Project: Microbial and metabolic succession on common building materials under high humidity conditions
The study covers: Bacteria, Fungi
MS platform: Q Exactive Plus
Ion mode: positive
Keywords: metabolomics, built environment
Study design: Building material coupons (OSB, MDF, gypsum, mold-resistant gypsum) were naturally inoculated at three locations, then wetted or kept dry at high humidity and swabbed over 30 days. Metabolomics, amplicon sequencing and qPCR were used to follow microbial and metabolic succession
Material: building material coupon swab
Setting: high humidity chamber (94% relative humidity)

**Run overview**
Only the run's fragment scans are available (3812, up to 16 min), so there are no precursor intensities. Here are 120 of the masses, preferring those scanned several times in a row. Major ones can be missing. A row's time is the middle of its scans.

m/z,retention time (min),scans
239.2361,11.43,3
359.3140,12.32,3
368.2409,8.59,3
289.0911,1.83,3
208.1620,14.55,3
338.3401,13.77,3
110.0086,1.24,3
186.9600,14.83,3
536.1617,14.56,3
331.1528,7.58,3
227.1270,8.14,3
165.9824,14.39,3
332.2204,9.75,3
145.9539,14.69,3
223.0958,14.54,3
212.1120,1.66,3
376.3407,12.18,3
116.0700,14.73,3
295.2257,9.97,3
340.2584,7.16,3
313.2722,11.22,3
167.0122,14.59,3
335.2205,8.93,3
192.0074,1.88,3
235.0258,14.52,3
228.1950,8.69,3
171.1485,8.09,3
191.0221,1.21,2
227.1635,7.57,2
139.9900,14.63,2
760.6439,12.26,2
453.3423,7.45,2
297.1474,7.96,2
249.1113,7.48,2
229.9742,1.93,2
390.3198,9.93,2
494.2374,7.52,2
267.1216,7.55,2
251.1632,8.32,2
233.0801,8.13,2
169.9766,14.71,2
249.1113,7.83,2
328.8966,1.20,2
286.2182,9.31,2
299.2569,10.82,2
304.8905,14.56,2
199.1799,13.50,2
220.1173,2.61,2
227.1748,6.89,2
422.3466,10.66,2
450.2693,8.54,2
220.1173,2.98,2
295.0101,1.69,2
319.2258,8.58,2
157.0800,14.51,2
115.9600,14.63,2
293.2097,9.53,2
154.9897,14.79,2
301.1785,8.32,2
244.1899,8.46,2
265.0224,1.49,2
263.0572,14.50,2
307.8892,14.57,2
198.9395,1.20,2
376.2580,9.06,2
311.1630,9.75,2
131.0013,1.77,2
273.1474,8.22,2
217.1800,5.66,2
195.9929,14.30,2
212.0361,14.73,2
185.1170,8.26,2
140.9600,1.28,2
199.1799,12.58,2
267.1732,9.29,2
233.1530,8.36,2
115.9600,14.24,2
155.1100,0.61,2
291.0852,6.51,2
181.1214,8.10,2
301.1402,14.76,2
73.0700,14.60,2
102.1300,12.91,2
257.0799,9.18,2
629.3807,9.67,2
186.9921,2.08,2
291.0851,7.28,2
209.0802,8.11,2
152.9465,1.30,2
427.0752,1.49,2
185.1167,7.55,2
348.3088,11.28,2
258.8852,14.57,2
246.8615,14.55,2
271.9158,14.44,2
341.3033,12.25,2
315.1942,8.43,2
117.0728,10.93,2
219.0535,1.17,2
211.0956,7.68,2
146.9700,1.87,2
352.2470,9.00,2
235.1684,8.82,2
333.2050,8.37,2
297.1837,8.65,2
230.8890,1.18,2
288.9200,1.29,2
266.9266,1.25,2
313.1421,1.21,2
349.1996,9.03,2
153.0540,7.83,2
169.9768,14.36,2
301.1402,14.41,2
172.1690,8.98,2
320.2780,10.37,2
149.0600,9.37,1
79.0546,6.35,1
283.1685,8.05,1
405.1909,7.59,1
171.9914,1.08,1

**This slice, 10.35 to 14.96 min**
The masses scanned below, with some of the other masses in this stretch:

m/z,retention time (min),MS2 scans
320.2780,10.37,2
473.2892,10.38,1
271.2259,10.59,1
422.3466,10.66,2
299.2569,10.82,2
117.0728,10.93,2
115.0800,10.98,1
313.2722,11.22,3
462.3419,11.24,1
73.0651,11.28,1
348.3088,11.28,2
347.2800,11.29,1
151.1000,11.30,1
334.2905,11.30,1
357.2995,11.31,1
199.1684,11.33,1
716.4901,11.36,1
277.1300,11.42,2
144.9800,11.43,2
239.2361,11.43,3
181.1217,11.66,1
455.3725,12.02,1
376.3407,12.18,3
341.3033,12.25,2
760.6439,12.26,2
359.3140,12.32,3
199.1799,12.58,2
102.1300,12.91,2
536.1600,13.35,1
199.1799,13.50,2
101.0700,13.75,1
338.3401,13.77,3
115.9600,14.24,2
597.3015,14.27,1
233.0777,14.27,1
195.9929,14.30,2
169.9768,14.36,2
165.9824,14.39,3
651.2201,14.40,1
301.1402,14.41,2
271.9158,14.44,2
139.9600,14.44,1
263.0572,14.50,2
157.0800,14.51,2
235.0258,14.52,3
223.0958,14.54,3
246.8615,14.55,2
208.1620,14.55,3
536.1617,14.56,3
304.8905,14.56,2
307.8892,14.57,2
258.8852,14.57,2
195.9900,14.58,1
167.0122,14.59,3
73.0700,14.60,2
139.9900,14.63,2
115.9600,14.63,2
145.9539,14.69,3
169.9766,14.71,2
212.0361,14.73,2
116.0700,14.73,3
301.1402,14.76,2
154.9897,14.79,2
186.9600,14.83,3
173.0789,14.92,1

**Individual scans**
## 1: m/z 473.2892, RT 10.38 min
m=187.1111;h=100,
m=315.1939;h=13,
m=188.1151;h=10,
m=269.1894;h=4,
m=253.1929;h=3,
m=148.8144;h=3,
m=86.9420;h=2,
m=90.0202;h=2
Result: Ion formula probably C28H41O6+. This scan alone may not settle the call. Confidence 0.79.
Peak formulas, by exact mass: 315.1939 = C20H27O3+ | 187.1111 = C13H15O+

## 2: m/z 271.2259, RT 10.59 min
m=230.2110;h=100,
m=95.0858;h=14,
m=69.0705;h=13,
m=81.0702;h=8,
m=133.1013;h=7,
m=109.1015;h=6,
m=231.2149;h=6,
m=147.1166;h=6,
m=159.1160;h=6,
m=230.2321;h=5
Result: Ion formula probably C16H31O3+. Much of the strong signal is not assigned to this ion.

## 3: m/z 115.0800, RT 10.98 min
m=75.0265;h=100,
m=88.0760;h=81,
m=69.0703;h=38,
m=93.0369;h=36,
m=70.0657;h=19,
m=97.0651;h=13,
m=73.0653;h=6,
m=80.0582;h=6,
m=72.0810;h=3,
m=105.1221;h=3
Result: No confident formula. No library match.

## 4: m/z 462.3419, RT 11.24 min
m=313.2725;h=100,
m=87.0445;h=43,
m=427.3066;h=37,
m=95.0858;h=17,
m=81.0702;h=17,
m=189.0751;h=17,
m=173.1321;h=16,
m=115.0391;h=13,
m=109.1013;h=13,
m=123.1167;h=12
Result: Losses from the precursor: H2O + NH3 to 427.3066. Formula candidates: C24H48NO7+, score 0.61. If C24H48NO7+: fragments: 427.3066 C24H43O6+, 313.2725 C19H37O3+, 189.0751 C8H13O5+, 173.1321 C13H17+, 123.1167 C9H15+, 115.0391 C5H7O3+, 109.1013 C8H13+, 95.0858 C7H11+, 87.0445 C4H7O2+, 81.0702 C6H9+. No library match.

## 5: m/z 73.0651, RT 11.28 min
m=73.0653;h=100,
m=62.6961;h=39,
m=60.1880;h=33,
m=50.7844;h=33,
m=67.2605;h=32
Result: The ion is C4H9O+. Possibly formed in the source. Much of the strong signal is not assigned to this ion.

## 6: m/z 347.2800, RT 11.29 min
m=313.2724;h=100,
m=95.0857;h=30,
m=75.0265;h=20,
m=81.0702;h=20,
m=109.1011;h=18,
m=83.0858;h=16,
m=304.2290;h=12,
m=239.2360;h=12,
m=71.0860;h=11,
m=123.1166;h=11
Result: Small ions: 123.1166 C9H15+, 109.1011 C8H13+, 95.0857 C7H11+, 83.0858 C6H11+, 81.0702 C6H9+, 71.0860 C5H11+. Formula candidates: C19H39O5+, score 0.40. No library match.

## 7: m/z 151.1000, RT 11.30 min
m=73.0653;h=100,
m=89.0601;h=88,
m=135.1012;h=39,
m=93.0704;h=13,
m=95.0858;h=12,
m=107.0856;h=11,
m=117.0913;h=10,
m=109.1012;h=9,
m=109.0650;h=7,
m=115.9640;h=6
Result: Small ions: 109.1012 C8H13+, 107.0856 C8H11+, 95.0858 C7H11+, 93.0704 C7H9+. No confident formula. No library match.

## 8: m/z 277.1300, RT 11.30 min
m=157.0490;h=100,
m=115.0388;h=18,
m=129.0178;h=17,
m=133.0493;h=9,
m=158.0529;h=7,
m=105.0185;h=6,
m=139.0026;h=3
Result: Small ions: 115.0388 C5H7O3+, 105.0185 C3H5O4+. No confident formula. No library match.

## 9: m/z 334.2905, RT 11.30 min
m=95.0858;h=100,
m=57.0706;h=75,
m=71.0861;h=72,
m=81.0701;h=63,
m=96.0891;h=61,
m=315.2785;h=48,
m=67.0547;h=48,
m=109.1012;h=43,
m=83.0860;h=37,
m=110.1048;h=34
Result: Small ions: 109.1012 C8H13+, 95.0858 C7H11+, 83.0860 C6H11+, 81.0701 C6H9+, 71.0861 C5H11+, 67.0547 C5H7+, 57.0706 C4H9+. No confident formula. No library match.

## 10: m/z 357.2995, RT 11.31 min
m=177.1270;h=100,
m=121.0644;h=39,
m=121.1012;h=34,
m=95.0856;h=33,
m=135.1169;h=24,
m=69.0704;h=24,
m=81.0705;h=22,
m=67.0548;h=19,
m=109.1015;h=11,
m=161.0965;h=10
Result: Likely the lipid MG 18:1 (C21H40O4, [M+H]+). Confidence 0.77.
Peak formulas, by exact mass: 177.1270 = C12H17O+ | 161.0965 = C11H13O+ | 135.1169 = C10H15+ | 121.1012 = C9H13+ | 121.0644 = C8H9O+ | 109.1015 = C8H13+ | 95.0856 = C7H11+ | 81.0705 = C6H9+ | 69.0704 = C5H9+ | 67.0548 = C5H7+

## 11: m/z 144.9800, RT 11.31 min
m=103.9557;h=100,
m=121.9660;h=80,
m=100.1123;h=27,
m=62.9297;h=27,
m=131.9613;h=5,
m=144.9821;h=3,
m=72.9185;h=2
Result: Reads as inorganic or metal-containing ion. This scan alone may not settle the call. Confidence 0.63.

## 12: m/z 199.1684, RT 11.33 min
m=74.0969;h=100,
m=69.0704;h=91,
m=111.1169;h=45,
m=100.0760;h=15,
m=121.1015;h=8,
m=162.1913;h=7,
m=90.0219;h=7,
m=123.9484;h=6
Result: Likely formula C12H22O2 ([M+H]+, ion C12H23O2+). Confidence 0.95.
Peak formulas, by exact mass: 121.1015 = C9H13+ | 111.1169 = C8H15+ (loss of C4H8O2) | 69.0704 = C5H9+

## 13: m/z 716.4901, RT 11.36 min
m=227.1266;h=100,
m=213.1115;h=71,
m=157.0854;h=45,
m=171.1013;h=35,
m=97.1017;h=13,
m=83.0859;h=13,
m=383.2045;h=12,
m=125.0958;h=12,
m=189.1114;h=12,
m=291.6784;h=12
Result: Likely formula C38H66O11 ([M+NH4]+, ion C38H70NO11+). Confidence 0.83.
Peak formulas, by exact mass: 383.2045 = C20H31O7+ | 227.1266 = C12H19O4+ | 213.1115 = C11H17O4+ | 189.1114 = C9H17O4+ | 171.1013 = C9H15O3+ | 157.0854 = C8H13O3+ | 125.0958 = C8H13O+ | 97.1017 = C7H13+ | 83.0859 = C6H11+

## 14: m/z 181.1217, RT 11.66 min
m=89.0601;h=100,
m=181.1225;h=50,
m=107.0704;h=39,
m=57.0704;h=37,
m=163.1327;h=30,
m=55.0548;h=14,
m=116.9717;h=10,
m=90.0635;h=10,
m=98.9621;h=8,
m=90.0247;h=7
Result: Likely formula C11H16O2 ([M+H]+, ion C11H17O2+). Confidence 0.79.
Possible structures for C11H16O2 [M+H]+ (probability): 2-Phenylpropionaldehyde dimethyl acetal, COC(OC)C(C)c1ccccc1 0.11 | none of these 0.89
Peak formulas, by exact mass: 181.1225 = C11H17O2+ precursor | 57.0704 = C4H9+ | 55.0548 = C4H7+

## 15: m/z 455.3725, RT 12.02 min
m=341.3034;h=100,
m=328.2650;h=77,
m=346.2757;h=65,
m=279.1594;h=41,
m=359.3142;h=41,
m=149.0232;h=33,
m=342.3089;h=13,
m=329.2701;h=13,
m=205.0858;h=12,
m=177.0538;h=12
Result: No confident formula. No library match.

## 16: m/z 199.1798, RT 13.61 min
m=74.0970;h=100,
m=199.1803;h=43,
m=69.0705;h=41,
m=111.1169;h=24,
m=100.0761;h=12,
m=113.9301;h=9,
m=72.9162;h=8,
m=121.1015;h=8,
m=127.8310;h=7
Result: Likely formula C11H22N2O ([M+H]+, ion C11H23N2O+). Confidence 0.88. Likely class: Organic carbonic acids and derivatives.
Possible structures for C11H22N2O [M+H]+ (probability): 3-cyclohexyl-1,1-diethylurea, CCN(CC)C(=O)NC1CCCCC1 0.21 | none of these 0.79
Peak formulas, by exact mass: 199.1803 = C11H23N2O+ precursor | 121.1015 = C9H13+ | 111.1169 = C8H15+ (loss of C3H8N2O) | 100.0761 = C5H10NO+ (loss of C6H13N) | 74.0970 = C4H12N+ | 69.0705 = C5H9+

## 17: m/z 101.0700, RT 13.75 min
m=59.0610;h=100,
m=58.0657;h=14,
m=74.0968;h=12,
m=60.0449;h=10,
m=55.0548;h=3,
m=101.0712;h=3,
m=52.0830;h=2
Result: Likely formula C4H8N2O ([M+H]+, ion C4H9N2O+). This scan alone may not settle the call. Confidence 0.74.
Possible structures for C4H8N2O [M+H]+ (probability): N-(1-aminoethylidene)acetamide, CC(=O)N=C(C)N 0.16 | N-(methyliminomethyl)acetamide, CN=CNC(C)=O 0.04 | none of these 0.80
Peak formulas, by exact mass: 101.0712 = C4H9N2O+ precursor | 60.0449 = C2H6NO+ (loss of C2H3N) | 59.0610 = C2H7N2+ (loss of C2H2O) | 58.0657 = C3H8N+ (loss of HNCO)

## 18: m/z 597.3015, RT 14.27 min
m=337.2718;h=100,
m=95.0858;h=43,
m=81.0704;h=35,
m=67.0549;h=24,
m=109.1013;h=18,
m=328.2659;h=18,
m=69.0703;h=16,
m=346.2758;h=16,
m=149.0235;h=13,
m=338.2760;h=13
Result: Likely the lipid LPI 18:2 (C27H49O12P, [M+H]+). Confidence 0.76.
Peak formulas, by exact mass: 337.2718 = C21H37O3+ | 149.0235 = C8H5O3+ | 109.1013 = C8H13+ | 95.0858 = C7H11+ | 81.0704 = C6H9+ | 69.0703 = C5H9+ | 67.0549 = C5H7+

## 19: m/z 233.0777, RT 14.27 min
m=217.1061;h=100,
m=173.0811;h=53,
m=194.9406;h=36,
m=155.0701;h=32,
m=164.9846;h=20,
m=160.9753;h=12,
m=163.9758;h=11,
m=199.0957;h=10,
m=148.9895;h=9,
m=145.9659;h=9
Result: No confident formula. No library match.

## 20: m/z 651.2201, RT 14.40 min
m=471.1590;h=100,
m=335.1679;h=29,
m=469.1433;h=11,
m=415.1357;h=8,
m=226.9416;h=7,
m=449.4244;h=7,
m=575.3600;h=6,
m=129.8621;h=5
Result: Losses from the precursor: C6H12O6 to 471.1590. Formula candidates: C38H35O10+, score 0.32; C36H36NaO10+, score 0.10. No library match.

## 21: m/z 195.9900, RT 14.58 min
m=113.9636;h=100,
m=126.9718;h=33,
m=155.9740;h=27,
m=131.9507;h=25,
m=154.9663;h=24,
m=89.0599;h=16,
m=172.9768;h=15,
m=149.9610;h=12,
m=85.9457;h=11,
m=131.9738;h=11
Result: Reads as inorganic or metal-containing ion. Confidence 0.80.

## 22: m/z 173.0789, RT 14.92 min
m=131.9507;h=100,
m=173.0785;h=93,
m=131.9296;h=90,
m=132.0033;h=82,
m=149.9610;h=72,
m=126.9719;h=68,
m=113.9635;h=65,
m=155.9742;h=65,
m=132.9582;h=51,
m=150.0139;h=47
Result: No confident formula. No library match.

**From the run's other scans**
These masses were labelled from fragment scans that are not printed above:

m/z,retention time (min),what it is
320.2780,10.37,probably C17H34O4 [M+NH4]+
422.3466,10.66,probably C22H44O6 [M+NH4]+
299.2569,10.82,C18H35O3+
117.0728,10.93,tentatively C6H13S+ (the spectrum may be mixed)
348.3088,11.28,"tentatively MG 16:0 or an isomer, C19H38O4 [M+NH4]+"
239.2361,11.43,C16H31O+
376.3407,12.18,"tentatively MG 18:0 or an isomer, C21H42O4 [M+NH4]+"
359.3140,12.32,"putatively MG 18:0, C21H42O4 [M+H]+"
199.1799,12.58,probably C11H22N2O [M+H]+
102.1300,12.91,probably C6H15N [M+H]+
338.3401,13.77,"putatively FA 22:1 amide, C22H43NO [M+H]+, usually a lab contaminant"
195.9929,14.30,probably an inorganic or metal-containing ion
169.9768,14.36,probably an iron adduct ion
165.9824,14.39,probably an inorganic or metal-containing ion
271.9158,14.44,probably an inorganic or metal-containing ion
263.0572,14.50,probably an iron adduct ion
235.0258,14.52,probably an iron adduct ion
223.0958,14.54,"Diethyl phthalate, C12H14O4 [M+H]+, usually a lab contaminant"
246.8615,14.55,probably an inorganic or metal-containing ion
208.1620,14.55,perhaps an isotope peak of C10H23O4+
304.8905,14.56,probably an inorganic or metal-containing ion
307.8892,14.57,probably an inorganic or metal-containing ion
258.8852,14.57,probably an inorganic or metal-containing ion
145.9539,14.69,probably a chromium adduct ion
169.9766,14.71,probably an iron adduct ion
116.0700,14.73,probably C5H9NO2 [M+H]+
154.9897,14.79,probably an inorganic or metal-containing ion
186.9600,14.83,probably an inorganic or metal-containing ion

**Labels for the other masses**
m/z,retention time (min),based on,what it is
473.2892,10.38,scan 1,tentatively C28H41O6+
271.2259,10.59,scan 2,tentatively C16H31O3+ (the spectrum may be mixed)
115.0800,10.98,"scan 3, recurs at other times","no label (perhaps background, or a peak's tail)"
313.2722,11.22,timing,probably [M+H-H2O]+ of the molecule that gives 348.3088 (tentatively MG 16:0 or an isomer)
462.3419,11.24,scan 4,no label
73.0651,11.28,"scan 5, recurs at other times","probably C4H9O+ (the spectrum may be mixed) (perhaps background, or a peak's tail)"
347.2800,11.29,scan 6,no label
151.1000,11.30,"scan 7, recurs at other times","no label (perhaps background, or a peak's tail)"
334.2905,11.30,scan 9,no label
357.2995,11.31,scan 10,"likely MG 18:1, C21H40O4 [M+H]+"
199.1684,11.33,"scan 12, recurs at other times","probably C12H22O2 [M+H]+ (perhaps background, or a peak's tail)"
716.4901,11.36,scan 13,probably C38H66O11 [M+NH4]+
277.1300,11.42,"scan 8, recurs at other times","no label (perhaps background, or a peak's tail)"
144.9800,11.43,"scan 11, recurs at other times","probably an inorganic or metal-containing ion (perhaps background, or a peak's tail)"
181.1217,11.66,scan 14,probably C11H16O2 [M+H]+
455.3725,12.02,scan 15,no label
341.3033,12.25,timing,probably [M+H-H2O]+ of the molecule that gives 359.3140 (putatively MG 18:0)
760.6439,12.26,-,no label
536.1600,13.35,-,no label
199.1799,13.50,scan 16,probably C11H22N2O [M+H]+
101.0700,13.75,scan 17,probably C4H8N2O [M+H]+
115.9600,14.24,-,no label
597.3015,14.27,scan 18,"likely LPI 18:2, C27H49O12P [M+H]+"
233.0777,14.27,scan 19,no label
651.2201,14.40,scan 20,no label
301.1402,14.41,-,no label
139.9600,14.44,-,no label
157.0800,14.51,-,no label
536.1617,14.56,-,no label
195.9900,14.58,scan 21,probably an inorganic or metal-containing ion
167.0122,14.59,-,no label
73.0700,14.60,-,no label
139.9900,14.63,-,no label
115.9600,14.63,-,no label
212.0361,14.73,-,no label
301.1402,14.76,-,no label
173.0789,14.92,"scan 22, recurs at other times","no label (perhaps background, or a peak's tail)"

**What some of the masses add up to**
- At 11.28 min, 2 masses probably come from one molecule, tentatively MG 16:0 or an isomer (C19H38O4): 348.3088 [M+NH4]+ and 313.2722 [M+H-H2O]+.
- At 12.32 min, 2 masses probably come from one molecule, putatively MG 18:0 (C21H42O4): 359.3140 [M+H]+ and 341.3033 [M+H-H2O]+.